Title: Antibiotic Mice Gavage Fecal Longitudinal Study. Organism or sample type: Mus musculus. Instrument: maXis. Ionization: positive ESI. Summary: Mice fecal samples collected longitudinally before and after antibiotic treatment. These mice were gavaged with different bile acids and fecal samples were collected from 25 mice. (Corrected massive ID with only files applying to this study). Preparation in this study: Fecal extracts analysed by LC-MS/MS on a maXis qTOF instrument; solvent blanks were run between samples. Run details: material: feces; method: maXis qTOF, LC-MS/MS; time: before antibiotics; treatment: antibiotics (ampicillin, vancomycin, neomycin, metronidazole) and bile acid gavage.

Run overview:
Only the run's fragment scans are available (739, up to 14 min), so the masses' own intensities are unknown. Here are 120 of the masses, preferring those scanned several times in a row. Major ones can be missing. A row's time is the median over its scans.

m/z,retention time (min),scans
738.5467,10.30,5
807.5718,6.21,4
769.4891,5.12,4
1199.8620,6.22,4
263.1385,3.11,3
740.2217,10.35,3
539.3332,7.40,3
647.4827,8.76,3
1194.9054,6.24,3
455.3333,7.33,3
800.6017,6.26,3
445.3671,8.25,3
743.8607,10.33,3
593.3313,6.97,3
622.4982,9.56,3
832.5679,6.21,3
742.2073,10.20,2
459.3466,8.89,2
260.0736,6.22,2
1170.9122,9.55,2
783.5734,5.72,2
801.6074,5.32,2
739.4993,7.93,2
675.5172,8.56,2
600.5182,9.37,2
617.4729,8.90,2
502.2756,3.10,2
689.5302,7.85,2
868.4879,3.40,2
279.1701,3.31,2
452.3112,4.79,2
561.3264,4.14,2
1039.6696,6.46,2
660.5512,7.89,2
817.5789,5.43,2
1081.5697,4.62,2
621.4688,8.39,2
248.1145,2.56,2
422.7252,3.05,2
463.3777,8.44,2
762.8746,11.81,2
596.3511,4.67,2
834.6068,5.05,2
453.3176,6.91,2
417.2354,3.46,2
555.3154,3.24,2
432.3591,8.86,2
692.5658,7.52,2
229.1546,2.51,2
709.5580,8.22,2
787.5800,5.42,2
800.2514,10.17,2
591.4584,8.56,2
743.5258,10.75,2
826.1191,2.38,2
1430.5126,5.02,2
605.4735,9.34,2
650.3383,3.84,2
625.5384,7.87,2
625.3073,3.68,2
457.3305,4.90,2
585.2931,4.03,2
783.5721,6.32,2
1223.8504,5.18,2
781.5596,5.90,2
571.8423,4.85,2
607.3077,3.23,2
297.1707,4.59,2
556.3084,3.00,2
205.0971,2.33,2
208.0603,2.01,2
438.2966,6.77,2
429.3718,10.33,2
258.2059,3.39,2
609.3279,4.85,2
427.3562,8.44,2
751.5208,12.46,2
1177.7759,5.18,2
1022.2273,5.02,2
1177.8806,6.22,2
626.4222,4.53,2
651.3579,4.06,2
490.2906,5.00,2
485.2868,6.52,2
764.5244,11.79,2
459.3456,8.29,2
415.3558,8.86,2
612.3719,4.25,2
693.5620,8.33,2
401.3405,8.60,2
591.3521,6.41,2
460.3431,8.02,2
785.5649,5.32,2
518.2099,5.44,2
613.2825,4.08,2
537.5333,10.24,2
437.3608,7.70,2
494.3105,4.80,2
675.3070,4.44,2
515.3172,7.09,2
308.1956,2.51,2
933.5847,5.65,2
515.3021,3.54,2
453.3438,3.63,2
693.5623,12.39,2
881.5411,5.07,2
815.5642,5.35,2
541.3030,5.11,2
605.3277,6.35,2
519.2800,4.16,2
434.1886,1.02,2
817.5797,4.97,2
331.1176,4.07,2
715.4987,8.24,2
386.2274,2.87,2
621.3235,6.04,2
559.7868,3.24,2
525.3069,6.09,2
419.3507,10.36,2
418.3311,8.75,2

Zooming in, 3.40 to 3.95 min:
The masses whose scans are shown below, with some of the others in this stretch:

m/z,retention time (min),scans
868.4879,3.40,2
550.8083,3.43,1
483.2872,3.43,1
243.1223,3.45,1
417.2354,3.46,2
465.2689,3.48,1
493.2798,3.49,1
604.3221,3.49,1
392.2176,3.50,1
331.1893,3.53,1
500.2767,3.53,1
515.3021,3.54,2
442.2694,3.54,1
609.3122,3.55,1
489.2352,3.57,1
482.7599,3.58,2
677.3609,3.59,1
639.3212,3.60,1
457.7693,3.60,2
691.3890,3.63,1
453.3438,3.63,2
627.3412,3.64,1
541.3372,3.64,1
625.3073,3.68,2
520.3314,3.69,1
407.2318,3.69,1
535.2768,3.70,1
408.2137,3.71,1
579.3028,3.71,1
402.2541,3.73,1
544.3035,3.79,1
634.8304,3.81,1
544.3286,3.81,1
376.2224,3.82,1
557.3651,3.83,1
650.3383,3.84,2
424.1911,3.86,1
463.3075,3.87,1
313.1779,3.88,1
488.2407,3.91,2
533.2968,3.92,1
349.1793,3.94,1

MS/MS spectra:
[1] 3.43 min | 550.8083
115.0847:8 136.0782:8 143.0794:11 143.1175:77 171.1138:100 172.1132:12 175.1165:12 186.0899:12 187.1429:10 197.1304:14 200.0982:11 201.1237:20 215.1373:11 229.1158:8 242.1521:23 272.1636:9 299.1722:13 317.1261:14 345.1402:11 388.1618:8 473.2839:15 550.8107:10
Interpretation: No confident formula. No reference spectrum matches.

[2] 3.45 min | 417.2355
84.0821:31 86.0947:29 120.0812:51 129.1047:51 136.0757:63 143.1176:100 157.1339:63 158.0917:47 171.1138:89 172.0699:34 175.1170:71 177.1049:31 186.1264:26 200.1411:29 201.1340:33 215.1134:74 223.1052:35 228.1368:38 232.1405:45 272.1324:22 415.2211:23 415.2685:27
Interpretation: Low-mass fragments fit 158.0917 C6H12N3O2+, 157.1339 C8H17N2O+, 136.0757 C8H10NO+, 120.0812 C8H10N+. Commonly read as 136.0757 (tyrosine immonium), 120.0812 (phenylalanine immonium), though other structures fit. No confident formula. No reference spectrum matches.

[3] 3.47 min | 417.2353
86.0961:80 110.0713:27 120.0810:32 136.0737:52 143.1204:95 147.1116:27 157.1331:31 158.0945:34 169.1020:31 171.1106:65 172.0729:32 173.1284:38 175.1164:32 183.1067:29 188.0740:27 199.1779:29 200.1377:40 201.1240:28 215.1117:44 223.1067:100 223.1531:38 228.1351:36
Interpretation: Low-mass fragments fit 173.1284 C8H17N2O2+, 169.1020 C13H13+, 120.0810 C8H10N+, 86.0961 C5H12N+. Commonly read as 120.0810 (phenylalanine immonium), 86.0961 (leucine or isoleucine immonium), though other structures fit. No confident formula. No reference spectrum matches.

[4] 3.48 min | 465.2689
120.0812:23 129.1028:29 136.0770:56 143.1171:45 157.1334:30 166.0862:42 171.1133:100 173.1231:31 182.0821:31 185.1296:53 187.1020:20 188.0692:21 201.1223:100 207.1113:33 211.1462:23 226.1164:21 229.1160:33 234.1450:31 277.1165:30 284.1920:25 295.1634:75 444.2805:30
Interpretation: Low-mass fragments fit 129.1028 C6H13N2O+, 120.0812 C8H10N+. Commonly read as 120.0812 (phenylalanine immonium), though other structures fit. No confident formula. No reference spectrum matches.

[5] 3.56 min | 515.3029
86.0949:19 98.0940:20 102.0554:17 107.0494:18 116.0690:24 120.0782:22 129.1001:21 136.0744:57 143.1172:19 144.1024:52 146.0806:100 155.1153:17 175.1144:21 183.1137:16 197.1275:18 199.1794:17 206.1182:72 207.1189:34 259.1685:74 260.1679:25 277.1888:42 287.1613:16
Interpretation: Low-mass fragments fit 146.0806 C6H12NO3+, 144.1024 C7H14NO2+, 107.0494 C7H7O+, 102.0554 C4H8NO2+. No confident formula. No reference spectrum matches.

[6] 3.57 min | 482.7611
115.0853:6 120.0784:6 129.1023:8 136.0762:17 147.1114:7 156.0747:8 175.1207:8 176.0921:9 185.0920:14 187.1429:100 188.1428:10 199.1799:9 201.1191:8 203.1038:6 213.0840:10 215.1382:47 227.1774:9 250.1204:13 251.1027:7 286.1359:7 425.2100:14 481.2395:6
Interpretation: Low-mass fragments fit 136.0762 C8H10NO+, 129.1023 C6H13N2O+. Commonly read as 136.0762 (tyrosine immonium), though other structures fit. No confident formula. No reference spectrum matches.

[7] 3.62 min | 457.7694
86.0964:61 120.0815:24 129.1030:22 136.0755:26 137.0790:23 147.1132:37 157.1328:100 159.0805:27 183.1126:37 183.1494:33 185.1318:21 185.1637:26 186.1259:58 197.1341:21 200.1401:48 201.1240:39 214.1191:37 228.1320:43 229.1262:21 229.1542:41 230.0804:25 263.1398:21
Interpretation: Low-mass fragments fit 129.1030 C6H13N2O+, 120.0815 C8H10N+, 86.0964 C5H12N+. Commonly read as 120.0815 (phenylalanine immonium), 86.0964 (leucine or isoleucine immonium), though other structures fit. No confident formula. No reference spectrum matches.

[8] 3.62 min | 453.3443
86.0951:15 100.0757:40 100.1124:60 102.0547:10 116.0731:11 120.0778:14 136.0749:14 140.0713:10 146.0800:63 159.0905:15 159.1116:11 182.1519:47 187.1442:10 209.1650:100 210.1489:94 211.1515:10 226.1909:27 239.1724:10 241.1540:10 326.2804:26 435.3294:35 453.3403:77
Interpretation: Low-mass fragments fit 140.0713 C7H10NO2+, 102.0547 C4H8NO2+, 100.1124 C6H14N+, 100.0757 C5H10NO+. No confident formula. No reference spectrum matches.

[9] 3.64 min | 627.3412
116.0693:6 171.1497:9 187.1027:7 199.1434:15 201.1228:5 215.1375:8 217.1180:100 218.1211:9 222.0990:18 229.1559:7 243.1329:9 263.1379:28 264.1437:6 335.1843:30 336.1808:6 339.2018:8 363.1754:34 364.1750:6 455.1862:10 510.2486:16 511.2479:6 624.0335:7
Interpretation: Low-mass fragments fit 171.1497 C9H19N2O+. No confident formula. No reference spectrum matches.

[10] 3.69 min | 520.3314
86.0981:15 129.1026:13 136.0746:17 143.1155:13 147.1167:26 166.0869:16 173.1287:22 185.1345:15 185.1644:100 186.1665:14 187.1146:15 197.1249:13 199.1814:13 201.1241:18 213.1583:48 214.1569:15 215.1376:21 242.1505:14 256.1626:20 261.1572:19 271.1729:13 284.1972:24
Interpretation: Low-mass fragments fit 166.0869 C9H12NO2+, 147.1167 C11H15+, 129.1026 C6H13N2O+. No confident formula. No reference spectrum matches.

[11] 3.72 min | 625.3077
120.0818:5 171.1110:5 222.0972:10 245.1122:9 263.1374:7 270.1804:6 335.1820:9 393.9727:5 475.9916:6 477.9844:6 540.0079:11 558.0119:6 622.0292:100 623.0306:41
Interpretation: Ion C29H45N4O11+, likely [M+H]+ of C29H44N4O11; structure open. Some main peaks are unassigned, so the spectrum may be mixed.

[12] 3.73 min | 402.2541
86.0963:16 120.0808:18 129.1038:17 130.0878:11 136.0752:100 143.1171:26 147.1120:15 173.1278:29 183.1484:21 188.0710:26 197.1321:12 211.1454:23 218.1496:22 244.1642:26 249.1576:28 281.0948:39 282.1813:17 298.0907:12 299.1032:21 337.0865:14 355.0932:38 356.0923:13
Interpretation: Low-mass fragments fit 147.1120 C6H15N2O2+, 120.0808 C8H10N+, 86.0963 C5H12N+. Commonly read as 120.0808 (phenylalanine immonium), 86.0963 (leucine or isoleucine immonium), though other structures fit. No confident formula. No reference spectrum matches.

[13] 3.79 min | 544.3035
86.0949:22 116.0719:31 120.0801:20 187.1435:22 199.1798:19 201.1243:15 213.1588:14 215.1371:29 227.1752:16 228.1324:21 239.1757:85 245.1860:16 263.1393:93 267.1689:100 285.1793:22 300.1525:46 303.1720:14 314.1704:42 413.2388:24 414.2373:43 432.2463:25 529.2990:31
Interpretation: Low-mass fragments fit 120.0801 C8H10N+. Commonly read as 120.0801 (phenylalanine immonium), though other structures fit. No confident formula. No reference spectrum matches.

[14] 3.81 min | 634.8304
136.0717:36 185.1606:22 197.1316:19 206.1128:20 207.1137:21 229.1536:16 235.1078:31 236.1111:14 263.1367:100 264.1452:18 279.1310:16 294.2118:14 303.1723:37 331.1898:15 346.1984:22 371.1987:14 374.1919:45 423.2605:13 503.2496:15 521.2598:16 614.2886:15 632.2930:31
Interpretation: No confident formula. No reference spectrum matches.

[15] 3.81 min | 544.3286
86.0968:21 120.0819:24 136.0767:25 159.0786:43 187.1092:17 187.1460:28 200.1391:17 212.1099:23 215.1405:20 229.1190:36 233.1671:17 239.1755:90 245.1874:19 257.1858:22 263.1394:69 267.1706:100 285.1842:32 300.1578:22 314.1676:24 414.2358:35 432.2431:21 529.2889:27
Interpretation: Low-mass fragments fit 86.0968 C5H12N+. Commonly read as 86.0968 (leucine or isoleucine immonium), though other structures fit. No confident formula. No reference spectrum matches.

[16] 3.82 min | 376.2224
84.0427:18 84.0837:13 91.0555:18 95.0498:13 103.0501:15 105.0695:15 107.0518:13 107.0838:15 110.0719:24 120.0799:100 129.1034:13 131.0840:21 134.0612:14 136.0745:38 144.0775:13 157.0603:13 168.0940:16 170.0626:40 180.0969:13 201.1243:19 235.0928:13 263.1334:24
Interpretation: Best ion formula, uncertain: C20H30N3O4+.

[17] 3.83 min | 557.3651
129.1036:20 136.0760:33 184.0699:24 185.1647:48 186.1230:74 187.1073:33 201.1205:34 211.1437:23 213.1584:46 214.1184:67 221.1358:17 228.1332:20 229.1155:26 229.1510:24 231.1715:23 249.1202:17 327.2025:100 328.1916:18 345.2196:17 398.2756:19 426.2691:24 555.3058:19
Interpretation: Best ion formula, uncertain: C26H49N6O7+. (p = 0.69).
Annotated peaks: m/z 136.0760 C8H10NO+; m/z 185.1647 C10H21N2O+; m/z 186.1230 C8H16N3O2+; m/z 187.1073 C8H15N2O3+; m/z 211.1437 C11H19N2O2+; m/z 214.1184 C9H16N3O3+; m/z 228.1332 C10H18N3O3+; m/z 249.1202 C8H17N4O5+; m/z 327.2025 C15H27N4O4+; m/z 398.2756 C19H36N5O4+; m/z 426.2691 C20H36N5O5+
Ranked candidates for C26H48N6O7 [M+H]+: CCC(C)C(NC(=O)C(NC(=O)C(NC(=O)C(NC(=O)C(N)CC(N)=O)C(C)C)C(C)CC)C(C)C)C(=O)O (in silico): 5%; CCC(C)C(NC(=O)C(NC(=O)C(NC(=O)C(NC(=O)CNC(=O)CN)C(C)C)C(C)CC)C(C)C)C(=O)O (in silico): 3%; CCC(C)C(N)C(=O)NC(C(=O)NC(CC(N)=O)C(=O)NC(C(=O)NC(CC(C)C)C(=O)O)C(C)C)C(C)C (in silico): 3%; other: 89%

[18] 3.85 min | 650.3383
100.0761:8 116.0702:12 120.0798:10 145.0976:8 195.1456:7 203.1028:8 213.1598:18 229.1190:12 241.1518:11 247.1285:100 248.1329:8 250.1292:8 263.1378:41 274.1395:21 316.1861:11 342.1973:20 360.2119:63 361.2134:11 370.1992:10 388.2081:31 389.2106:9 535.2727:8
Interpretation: Ion C31H48N5O10+, likely [M+H]+ of C31H47N5O10; structure open. (p = 0.79). Likely class: Carboxylic acids and derivatives.
Annotated peaks: m/z 100.0761 C5H10NO+; m/z 116.0702 C5H10NO2+; m/z 120.0798 C8H10N+; m/z 145.0976 C6H13N2O2+; m/z 195.1456 C6H19N4O3+; m/z 203.1028 C8H15N2O4+; m/z 213.1598 C11H21N2O2+; m/z 229.1190 C10H17N2O4+; m/z 247.1285 C10H19N2O5+; m/z 274.1395 C11H20N3O5+; m/z 316.1861 C14H26N3O5+; m/z 360.2119 C16H30N3O6+; m/z 388.2081 C17H30N3O7+

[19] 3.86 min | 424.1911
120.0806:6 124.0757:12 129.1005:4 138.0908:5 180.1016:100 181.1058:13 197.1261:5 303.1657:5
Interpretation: Low-mass fragments fit 124.0757 C7H10NO+, 120.0806 C8H10N+. No confident formula. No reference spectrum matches.

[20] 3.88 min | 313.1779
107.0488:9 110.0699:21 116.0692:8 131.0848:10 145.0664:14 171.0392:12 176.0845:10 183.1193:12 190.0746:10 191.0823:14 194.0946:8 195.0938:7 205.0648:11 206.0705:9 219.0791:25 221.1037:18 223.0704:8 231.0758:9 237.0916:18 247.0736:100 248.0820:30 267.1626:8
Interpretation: Best ion formula, uncertain: C20H25O3+. The call may need more than this one scan. Some main peaks are unassigned, so the spectrum may be mixed.

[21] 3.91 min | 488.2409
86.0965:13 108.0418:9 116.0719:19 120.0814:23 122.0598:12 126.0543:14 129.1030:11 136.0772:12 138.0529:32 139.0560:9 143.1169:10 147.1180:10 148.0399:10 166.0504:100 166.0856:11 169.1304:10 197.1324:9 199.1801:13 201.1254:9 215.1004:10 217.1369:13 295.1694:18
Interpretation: Low-mass fragments fit 129.1030 C6H13N2O+, 120.0814 C8H10N+, 86.0965 C5H12N+. Commonly read as 120.0814 (phenylalanine immonium), though other structures fit. No confident formula. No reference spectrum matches.

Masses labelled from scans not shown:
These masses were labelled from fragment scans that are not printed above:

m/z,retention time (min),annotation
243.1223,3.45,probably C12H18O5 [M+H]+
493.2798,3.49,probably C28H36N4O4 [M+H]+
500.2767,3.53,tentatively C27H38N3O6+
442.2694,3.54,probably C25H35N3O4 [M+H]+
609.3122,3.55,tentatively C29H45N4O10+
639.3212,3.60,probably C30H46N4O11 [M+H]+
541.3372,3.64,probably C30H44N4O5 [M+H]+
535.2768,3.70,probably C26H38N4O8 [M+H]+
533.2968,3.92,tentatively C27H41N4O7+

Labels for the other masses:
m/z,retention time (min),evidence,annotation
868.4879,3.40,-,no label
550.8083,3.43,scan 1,no label
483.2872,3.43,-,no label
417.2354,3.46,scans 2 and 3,no label
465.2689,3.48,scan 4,no label
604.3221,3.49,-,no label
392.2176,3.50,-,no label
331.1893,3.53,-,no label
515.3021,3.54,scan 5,no label
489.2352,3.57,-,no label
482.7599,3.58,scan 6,no label
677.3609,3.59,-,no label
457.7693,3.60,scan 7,no label
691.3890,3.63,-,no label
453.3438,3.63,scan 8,no label
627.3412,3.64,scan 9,no label
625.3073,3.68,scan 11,probably C29H44N4O11 [M+H]+ (the spectrum may be mixed)
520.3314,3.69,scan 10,no label
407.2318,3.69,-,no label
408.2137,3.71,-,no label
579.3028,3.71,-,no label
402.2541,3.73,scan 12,no label
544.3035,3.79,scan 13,no label
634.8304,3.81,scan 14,no label
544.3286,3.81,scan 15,no label
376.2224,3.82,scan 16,tentatively C20H30N3O4+
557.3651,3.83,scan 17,tentatively C26H49N6O7+
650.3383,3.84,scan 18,probably C31H47N5O10 [M+H]+
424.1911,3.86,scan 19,no label
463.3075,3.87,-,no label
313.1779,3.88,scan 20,tentatively C20H25O3+ (the spectrum may be mixed)
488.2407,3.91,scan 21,no label
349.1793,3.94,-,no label